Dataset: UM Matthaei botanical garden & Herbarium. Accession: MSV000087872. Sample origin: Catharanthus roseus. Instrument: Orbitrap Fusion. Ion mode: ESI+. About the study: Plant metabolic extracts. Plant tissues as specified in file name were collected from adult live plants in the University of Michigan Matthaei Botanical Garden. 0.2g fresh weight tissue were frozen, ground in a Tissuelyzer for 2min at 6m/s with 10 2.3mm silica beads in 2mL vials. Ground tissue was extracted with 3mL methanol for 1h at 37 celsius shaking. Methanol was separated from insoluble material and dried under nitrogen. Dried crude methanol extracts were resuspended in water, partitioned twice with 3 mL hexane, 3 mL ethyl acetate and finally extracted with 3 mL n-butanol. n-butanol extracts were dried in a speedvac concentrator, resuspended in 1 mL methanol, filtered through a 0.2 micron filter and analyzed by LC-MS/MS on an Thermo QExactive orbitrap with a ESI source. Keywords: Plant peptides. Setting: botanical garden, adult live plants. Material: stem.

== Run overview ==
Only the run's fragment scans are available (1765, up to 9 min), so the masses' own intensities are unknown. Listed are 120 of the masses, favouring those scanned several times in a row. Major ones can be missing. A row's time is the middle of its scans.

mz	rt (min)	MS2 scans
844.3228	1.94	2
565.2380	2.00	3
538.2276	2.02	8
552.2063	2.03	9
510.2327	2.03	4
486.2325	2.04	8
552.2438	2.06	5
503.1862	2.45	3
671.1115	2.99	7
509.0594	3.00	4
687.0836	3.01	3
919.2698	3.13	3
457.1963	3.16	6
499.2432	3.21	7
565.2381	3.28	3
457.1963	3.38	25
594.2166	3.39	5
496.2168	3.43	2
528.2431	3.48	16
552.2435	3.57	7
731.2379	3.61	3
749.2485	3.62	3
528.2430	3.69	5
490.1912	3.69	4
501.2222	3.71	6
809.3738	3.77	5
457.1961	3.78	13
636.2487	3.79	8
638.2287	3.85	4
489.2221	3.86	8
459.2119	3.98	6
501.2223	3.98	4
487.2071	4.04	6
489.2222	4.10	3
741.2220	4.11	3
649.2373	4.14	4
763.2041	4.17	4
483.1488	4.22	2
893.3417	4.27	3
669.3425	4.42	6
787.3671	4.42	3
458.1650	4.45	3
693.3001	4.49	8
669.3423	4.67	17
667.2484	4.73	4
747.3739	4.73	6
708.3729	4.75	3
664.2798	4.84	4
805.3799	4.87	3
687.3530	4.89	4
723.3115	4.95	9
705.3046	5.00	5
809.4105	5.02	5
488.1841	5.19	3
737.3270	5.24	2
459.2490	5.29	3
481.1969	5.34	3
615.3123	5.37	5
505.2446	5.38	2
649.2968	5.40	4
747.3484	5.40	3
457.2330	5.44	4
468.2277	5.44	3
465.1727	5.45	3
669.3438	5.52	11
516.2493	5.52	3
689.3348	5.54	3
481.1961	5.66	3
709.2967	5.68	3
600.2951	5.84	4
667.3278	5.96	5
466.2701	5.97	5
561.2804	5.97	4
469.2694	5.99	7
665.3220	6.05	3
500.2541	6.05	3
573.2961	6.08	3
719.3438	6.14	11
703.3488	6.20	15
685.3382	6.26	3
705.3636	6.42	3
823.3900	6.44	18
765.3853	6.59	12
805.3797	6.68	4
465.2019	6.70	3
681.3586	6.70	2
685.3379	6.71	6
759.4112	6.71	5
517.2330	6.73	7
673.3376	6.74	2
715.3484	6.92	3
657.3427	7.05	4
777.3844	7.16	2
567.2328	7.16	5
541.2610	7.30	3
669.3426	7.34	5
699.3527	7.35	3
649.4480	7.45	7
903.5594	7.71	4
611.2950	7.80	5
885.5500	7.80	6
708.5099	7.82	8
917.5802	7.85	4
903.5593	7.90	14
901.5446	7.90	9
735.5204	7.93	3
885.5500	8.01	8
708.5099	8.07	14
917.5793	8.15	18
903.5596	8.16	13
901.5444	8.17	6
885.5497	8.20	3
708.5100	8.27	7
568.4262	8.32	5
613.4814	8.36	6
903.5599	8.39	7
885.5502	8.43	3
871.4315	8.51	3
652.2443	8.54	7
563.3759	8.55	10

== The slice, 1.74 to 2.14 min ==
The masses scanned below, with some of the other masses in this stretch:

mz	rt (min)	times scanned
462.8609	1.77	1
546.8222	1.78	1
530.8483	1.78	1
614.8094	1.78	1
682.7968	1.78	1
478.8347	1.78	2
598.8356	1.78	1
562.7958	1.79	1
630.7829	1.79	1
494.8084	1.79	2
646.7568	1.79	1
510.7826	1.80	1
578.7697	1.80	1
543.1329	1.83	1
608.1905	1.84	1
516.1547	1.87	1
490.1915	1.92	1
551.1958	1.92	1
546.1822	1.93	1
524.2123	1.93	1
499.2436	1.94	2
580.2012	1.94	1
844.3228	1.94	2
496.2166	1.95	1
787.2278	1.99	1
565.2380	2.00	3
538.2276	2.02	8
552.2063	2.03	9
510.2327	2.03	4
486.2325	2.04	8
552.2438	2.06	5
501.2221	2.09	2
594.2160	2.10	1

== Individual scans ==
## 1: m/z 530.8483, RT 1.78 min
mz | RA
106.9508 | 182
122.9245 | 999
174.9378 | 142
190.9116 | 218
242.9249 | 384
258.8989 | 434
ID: Likely inorganic or metal-containing ion. Estimated probability 0.80.

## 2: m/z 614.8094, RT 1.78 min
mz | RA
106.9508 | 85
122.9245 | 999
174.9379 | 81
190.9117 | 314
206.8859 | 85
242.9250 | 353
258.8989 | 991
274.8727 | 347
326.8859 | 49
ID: Likely inorganic or metal-containing ion. Estimated probability 0.80.

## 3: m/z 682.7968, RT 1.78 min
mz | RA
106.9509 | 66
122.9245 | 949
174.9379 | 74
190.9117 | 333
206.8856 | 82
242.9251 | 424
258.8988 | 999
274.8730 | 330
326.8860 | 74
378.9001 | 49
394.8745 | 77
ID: Likely inorganic or metal-containing ion. Estimated probability 0.80.

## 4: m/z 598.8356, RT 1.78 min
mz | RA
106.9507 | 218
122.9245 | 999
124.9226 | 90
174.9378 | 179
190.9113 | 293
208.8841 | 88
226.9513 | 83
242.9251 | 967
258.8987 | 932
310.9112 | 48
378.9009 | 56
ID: Likely inorganic or metal-containing ion. Estimated probability 0.80.

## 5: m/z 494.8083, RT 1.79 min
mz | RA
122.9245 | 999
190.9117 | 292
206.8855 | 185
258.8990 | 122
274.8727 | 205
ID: Likely inorganic or metal-containing ion. Estimated probability 0.80.

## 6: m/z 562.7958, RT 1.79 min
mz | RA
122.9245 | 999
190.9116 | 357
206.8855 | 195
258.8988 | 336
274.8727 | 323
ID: Likely inorganic or metal-containing ion. Estimated probability 0.80.

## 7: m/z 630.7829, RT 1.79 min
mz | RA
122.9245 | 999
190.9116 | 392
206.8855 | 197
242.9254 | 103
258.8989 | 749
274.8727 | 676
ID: Likely inorganic or metal-containing ion. Estimated probability 0.80.

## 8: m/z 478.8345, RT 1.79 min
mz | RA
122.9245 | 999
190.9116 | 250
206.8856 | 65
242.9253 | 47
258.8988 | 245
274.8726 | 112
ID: Likely inorganic or metal-containing ion. Estimated probability 0.80.

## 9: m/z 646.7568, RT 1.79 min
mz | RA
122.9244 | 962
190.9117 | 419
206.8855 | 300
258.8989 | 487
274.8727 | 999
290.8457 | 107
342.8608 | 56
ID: Likely inorganic or metal-containing ion. Estimated probability 0.80.

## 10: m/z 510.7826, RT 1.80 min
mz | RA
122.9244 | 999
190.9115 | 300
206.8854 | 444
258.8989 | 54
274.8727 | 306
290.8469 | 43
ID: Likely inorganic or metal-containing ion. Estimated probability 0.80.

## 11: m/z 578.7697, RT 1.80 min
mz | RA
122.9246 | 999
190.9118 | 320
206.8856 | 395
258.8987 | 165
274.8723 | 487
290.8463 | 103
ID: Likely inorganic or metal-containing ion. Estimated probability 0.80.

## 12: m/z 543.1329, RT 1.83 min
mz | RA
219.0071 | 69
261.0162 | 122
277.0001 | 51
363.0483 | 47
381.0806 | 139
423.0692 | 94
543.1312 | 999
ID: Tentative composition C21H28NaO15+. This scan alone may not settle the call. Estimated probability 0.89.
Fragment ions: 543.1312: C21H28NaO15+ precursor; 381.0806: C15H18NaO10+

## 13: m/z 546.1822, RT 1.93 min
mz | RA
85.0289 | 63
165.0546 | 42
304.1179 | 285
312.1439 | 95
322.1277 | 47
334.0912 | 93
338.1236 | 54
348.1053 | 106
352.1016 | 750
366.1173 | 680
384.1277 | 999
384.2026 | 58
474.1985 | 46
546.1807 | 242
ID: Losses from the precursor: C6H12O6 to 366.1173. Ranked ion formulas (unconfirmed): C23H32NO14+, score 0.88; C24H36NO9S2+, score 0.09. Assuming C23H32NO14+: assigned product ions: 474.1985 C21H32NO11+, 384.2026 C19H30NO7+, 384.1277 C17H22NO9+, 366.1173 C17H20NO8+, 352.1016 C16H18NO8+, 338.1236 C16H20NO7+, 334.0912 C16H16NO7+, 322.1277 C16H20NO6+, 312.1439 C15H22NO6+, 304.1179 C16H18NO5+, 165.0546 C9H9O3+, 85.0289 C4H5O2+. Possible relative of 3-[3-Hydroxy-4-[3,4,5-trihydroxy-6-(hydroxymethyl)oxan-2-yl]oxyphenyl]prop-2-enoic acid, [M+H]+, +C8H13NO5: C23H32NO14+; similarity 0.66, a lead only.

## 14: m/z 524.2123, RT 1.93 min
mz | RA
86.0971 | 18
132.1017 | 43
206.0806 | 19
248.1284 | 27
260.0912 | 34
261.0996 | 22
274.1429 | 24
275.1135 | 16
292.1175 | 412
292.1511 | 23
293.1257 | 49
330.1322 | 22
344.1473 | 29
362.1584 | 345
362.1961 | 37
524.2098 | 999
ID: Losses from the precursor: C6H10O5 to 362.1584. Ranked ion formulas (unconfirmed): C25H34NO11+, score 0.81. Assuming C25H34NO11+: fragments: 362.1961 C20H28NO5+, 362.1584 C19H24NO6+, 292.1175 C15H18NO5+, 275.1135 C12H19O7+, 274.1429 C16H20NO3+, 260.0912 C14H14NO4+, 248.1284 C14H18NO3+, 206.0806 C11H12NO3+.

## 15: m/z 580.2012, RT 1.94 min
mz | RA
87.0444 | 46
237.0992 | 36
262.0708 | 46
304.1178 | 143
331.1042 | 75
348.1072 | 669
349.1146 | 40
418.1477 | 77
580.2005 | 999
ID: Losses from the precursor: C6H10O5 to 418.1477. Ranked ion formulas (unconfirmed): C27H34NO13+, score 0.53. Assuming C27H34NO13+: assigned ions: 349.1146 C14H21O10+, 348.1072 C17H18NO7+, 331.1042 C14H19O9+, 304.1178 C16H18NO5+, 262.0708 C13H12NO5+, 87.0444 C4H7O2+.

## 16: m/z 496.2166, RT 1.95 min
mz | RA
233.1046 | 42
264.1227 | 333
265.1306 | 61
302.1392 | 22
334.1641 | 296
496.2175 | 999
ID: Tentative composition C24H34NO10+. This scan alone may not settle the call. Estimated probability 0.67.
Fragment ions: 496.2175: C24H34NO10+ precursor; 334.1641: C18H24NO5+; 302.1392: C17H20NO4+; 265.1306: C14H19NO4+•; 264.1227: C14H18NO4+; 233.1046: C13H15NO3+•

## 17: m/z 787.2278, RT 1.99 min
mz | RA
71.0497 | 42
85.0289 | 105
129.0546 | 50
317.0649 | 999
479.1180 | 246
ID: C34H43O21+; most likely C34H42O21 as [M+H]+. No structure assigned. Estimated probability 0.99.
Ranked candidates for C34H42O21 [M+H]+: COc1cc(-c2oc3cc(OC4OC(CO)C(O)C(O)C4O)cc(O)c3c(=O)c2OC2OC(COC3OC(C)C(O)C(O)C3O)C(O)C(O)C2O)ccc1O, p=0.12; COc1cc(-c2oc3cc(OC4OC(CO)C(O)C(O)C4O)cc(O)c3c(=O)c2OC2OC(CO)C(O)C(O)C2OC2OC(C)C(O)C(O)C2O)ccc1O, p=0.06; COc1cc(-c2oc3cc(OC4OC(COC5OC(C)C(O)C(O)C5O)C(O)C(O)C4O)cc(O)c3c(=O)c2OC2OC(CO)C(O)C(O)C2O)ccc1O, p=0.05; COc1ccc(-c2oc3cc(OC4OC(CO)C(O)C(O)C4O)cc(O)c3c(=O)c2OC2OC(COC3OC(C)C(O)C(O)C3O)C(O)C(O)C2O)cc1O, p=0.05; something else, p=0.72
Fragment ions: 479.1180: C22H23O12+; 317.0649: C16H13O7+; 129.0546: C6H9O3+; 85.0289: C4H5O2+; 71.0497: C4H7O+

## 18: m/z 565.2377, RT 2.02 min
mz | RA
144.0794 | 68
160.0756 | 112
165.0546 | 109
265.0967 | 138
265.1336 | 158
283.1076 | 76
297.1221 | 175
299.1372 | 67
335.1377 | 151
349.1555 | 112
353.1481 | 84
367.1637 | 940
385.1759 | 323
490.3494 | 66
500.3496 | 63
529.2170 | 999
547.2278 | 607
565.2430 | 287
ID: Tentative composition C27H37N2O11+. Estimated probability 0.71.
Fragment ions: 565.2430: C27H37N2O11+ precursor; 547.2278: C27H35N2O10+; 529.2170: C27H33N2O9+; 385.1759: C21H25N2O5+; 335.1377: C17H21NO6+•; 297.1221: C17H17N2O3+; 283.1076: C16H15N2O3+; 265.1336: C17H17N2O+; 265.0967: C16H13N2O2+; 165.0546: C9H9O3+; 160.0756: C10H10NO+

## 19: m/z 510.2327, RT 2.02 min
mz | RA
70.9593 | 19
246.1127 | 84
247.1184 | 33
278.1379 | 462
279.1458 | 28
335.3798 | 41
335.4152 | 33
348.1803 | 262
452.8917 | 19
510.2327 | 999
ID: Losses from the precursor: C6H10O5 to 348.1803. Ranked ion formulas (unconfirmed): C25H36NO10+, score 0.45.

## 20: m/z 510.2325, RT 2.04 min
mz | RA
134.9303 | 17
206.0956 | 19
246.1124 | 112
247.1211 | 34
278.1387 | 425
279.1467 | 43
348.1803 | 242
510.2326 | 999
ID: Losses from the precursor: C6H10O5 to 348.1803. Ranked ion formulas (unconfirmed): C25H36NO10+, score 0.72. Assuming C25H36NO10+: fragment formulas: 348.1803 C19H26NO5+, 278.1387 C15H20NO4+, 246.1124 C14H16NO3+, 206.0956 C15H12N+.

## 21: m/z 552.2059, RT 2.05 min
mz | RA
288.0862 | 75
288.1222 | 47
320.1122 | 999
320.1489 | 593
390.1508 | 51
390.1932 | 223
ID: Tentative composition C26H34NO12+. Estimated probability 0.51.
Fragment ions: 390.1932: C21H28NO6+; 320.1489: C17H22NO5+; 320.1122: C16H18NO6+; 288.1222: C16H18NO4+; 288.0862: C15H14NO5+

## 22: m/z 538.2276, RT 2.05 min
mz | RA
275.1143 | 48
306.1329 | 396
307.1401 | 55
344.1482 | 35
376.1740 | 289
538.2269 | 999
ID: C26H36NO11+; most likely C26H35NO11 as [M+H]+. No structure assigned. Estimated probability 0.73.
Ranked candidates for C26H35NO11 [M+H]+: C=CC1C(OC2OC(CO)C(O)C(O)C2O)OC=C(C(=O)OC)C1C=CC1=CC=CN(CCCC(=O)O)C1, p=0.34; 6-O-Methyldeacetylisoipecoside, C=CC1C(OC2OC(CO)C(O)C(O)C2O)OC=C(C(=O)OC)C1CC1NCCc2cc(OC)c(O)cc21, p=0.05; C=CC1C(OC2OC(CO)C(O)C(O)C2O)OC=C(C(=O)OC)C1CC1NCCc2cc(O)c(OC)cc21, p=0.03; something else, p=0.58
Fragment ions: 538.2269: C26H36NO11+ precursor; 376.1740: C20H26NO6+; 344.1482: C19H22NO5+; 307.1401: C13H23O8+; 306.1329: C16H20NO5+; 275.1143: C15H17NO4+•

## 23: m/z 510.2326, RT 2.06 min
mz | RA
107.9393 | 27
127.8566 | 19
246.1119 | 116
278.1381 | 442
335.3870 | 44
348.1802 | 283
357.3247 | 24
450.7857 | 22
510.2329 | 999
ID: Losses from the precursor: C6H10O5 to 348.1802. Ranked ion formulas (unconfirmed): C25H36NO10+, score 0.40.

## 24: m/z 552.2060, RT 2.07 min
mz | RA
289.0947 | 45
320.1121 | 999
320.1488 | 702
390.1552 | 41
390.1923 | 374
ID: Tentative composition C26H34NO12+. Estimated probability 0.51.
Fragment ions: 390.1923: C21H28NO6+; 390.1552: C20H24NO7+; 320.1488: C17H22NO5+; 320.1121: C16H18NO6+

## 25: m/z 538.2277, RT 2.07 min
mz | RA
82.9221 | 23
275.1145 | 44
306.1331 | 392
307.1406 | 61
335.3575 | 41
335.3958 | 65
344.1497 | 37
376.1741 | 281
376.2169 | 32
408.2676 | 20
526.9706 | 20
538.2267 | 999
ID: C26H36NO11+; most likely C26H35NO11 as [M+H]+. No structure assigned. Estimated probability 0.72.
Ranked candidates for C26H35NO11 [M+H]+: C=CC1C(OC2OC(CO)C(O)C(O)C2O)OC=C(C(=O)OC)C1C=CC1=CC=CN(CCCC(=O)O)C1, p=0.33; 6-O-Methyldeacetylisoipecoside, C=CC1C(OC2OC(CO)C(O)C(O)C2O)OC=C(C(=O)OC)C1CC1NCCc2cc(OC)c(O)cc21, p=0.05; C=CC1C(OC2OC(CO)C(O)C(O)C2O)OC=C(C(=O)OC)C1CC1NCCc2cc(O)c(OC)cc21, p=0.03; something else, p=0.59
Fragment ions: 538.2267: C26H36NO11+ precursor; 376.1741: C20H26NO6+; 344.1497: C19H22NO5+; 307.1406: C13H23O8+; 306.1331: C16H20NO5+; 275.1145: C15H17NO4+•

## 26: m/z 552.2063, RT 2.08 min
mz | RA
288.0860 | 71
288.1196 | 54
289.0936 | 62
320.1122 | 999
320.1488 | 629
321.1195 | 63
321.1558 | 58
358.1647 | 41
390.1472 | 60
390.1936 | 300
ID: Tentative composition C26H34NO12+. Estimated probability 0.51.
Fragment ions: 358.1647: C20H24NO5+; 321.1558: C14H25O8+; 321.1195: C13H21O9+; 320.1488: C17H22NO5+; 320.1122: C16H18NO6+; 288.0860: C15H14NO5+

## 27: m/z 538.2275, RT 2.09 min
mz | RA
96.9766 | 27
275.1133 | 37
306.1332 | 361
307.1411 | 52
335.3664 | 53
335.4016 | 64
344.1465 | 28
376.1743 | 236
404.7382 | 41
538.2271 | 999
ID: C26H36NO11+; most likely C26H35NO11 as [M+H]+. No structure assigned. Estimated probability 0.72.
Ranked candidates for C26H35NO11 [M+H]+: C=CC1C(OC2OC(CO)C(O)C(O)C2O)OC=C(C(=O)OC)C1C=CC1=CC=CN(CCCC(=O)O)C1, p=0.33; 6-O-Methyldeacetylisoipecoside, C=CC1C(OC2OC(CO)C(O)C(O)C2O)OC=C(C(=O)OC)C1CC1NCCc2cc(OC)c(O)cc21, p=0.05; C=CC1C(OC2OC(CO)C(O)C(O)C2O)OC=C(C(=O)OC)C1CC1NCCc2cc(O)c(OC)cc21, p=0.03; something else, p=0.59
Fragment ions: 538.2271: C26H36NO11+ precursor; 376.1743: C20H26NO6+; 307.1411: C16H21NO5+•; 306.1332: C16H20NO5+; 275.1133: C12H19O7+

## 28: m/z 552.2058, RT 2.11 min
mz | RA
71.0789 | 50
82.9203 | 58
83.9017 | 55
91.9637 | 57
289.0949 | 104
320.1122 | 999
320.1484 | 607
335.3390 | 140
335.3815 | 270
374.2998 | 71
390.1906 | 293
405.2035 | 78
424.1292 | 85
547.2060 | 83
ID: Tentative composition C24H35NNaO12+. This ion alone may not settle the call. Estimated probability 0.84.
Fragment ions: 289.0949: C15H15NO5+•

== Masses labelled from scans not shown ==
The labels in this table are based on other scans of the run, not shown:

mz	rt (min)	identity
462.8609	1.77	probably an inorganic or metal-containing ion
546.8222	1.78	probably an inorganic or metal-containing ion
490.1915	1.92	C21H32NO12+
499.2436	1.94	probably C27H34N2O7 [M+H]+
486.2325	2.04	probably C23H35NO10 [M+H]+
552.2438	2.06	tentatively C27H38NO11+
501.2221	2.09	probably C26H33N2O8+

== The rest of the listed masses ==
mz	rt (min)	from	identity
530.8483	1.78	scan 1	probably an inorganic or metal-containing ion
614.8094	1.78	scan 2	probably an inorganic or metal-containing ion
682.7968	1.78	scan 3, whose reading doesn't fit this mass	unknown
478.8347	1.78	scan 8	probably an inorganic or metal-containing ion
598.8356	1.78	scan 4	probably an inorganic or metal-containing ion
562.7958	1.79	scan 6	probably an inorganic or metal-containing ion
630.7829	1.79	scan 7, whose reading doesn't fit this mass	unknown
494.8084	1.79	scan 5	probably an inorganic or metal-containing ion
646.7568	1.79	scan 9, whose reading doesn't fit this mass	unknown
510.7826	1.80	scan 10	probably an inorganic or metal-containing ion
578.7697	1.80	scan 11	probably an inorganic or metal-containing ion
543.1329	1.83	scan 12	tentatively C21H28NaO15+
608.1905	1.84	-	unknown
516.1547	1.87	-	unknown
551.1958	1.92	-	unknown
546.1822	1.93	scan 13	unknown
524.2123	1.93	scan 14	unknown
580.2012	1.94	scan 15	unknown
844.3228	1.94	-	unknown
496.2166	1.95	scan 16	tentatively C24H34NO10+
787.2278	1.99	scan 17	probably C34H42O21 [M+H]+
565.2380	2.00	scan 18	tentatively C27H37N2O11+
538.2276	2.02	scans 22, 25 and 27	probably C26H35NO11 [M+H]+
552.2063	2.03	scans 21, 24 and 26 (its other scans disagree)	tentatively C26H34NO12+
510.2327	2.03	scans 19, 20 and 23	unknown
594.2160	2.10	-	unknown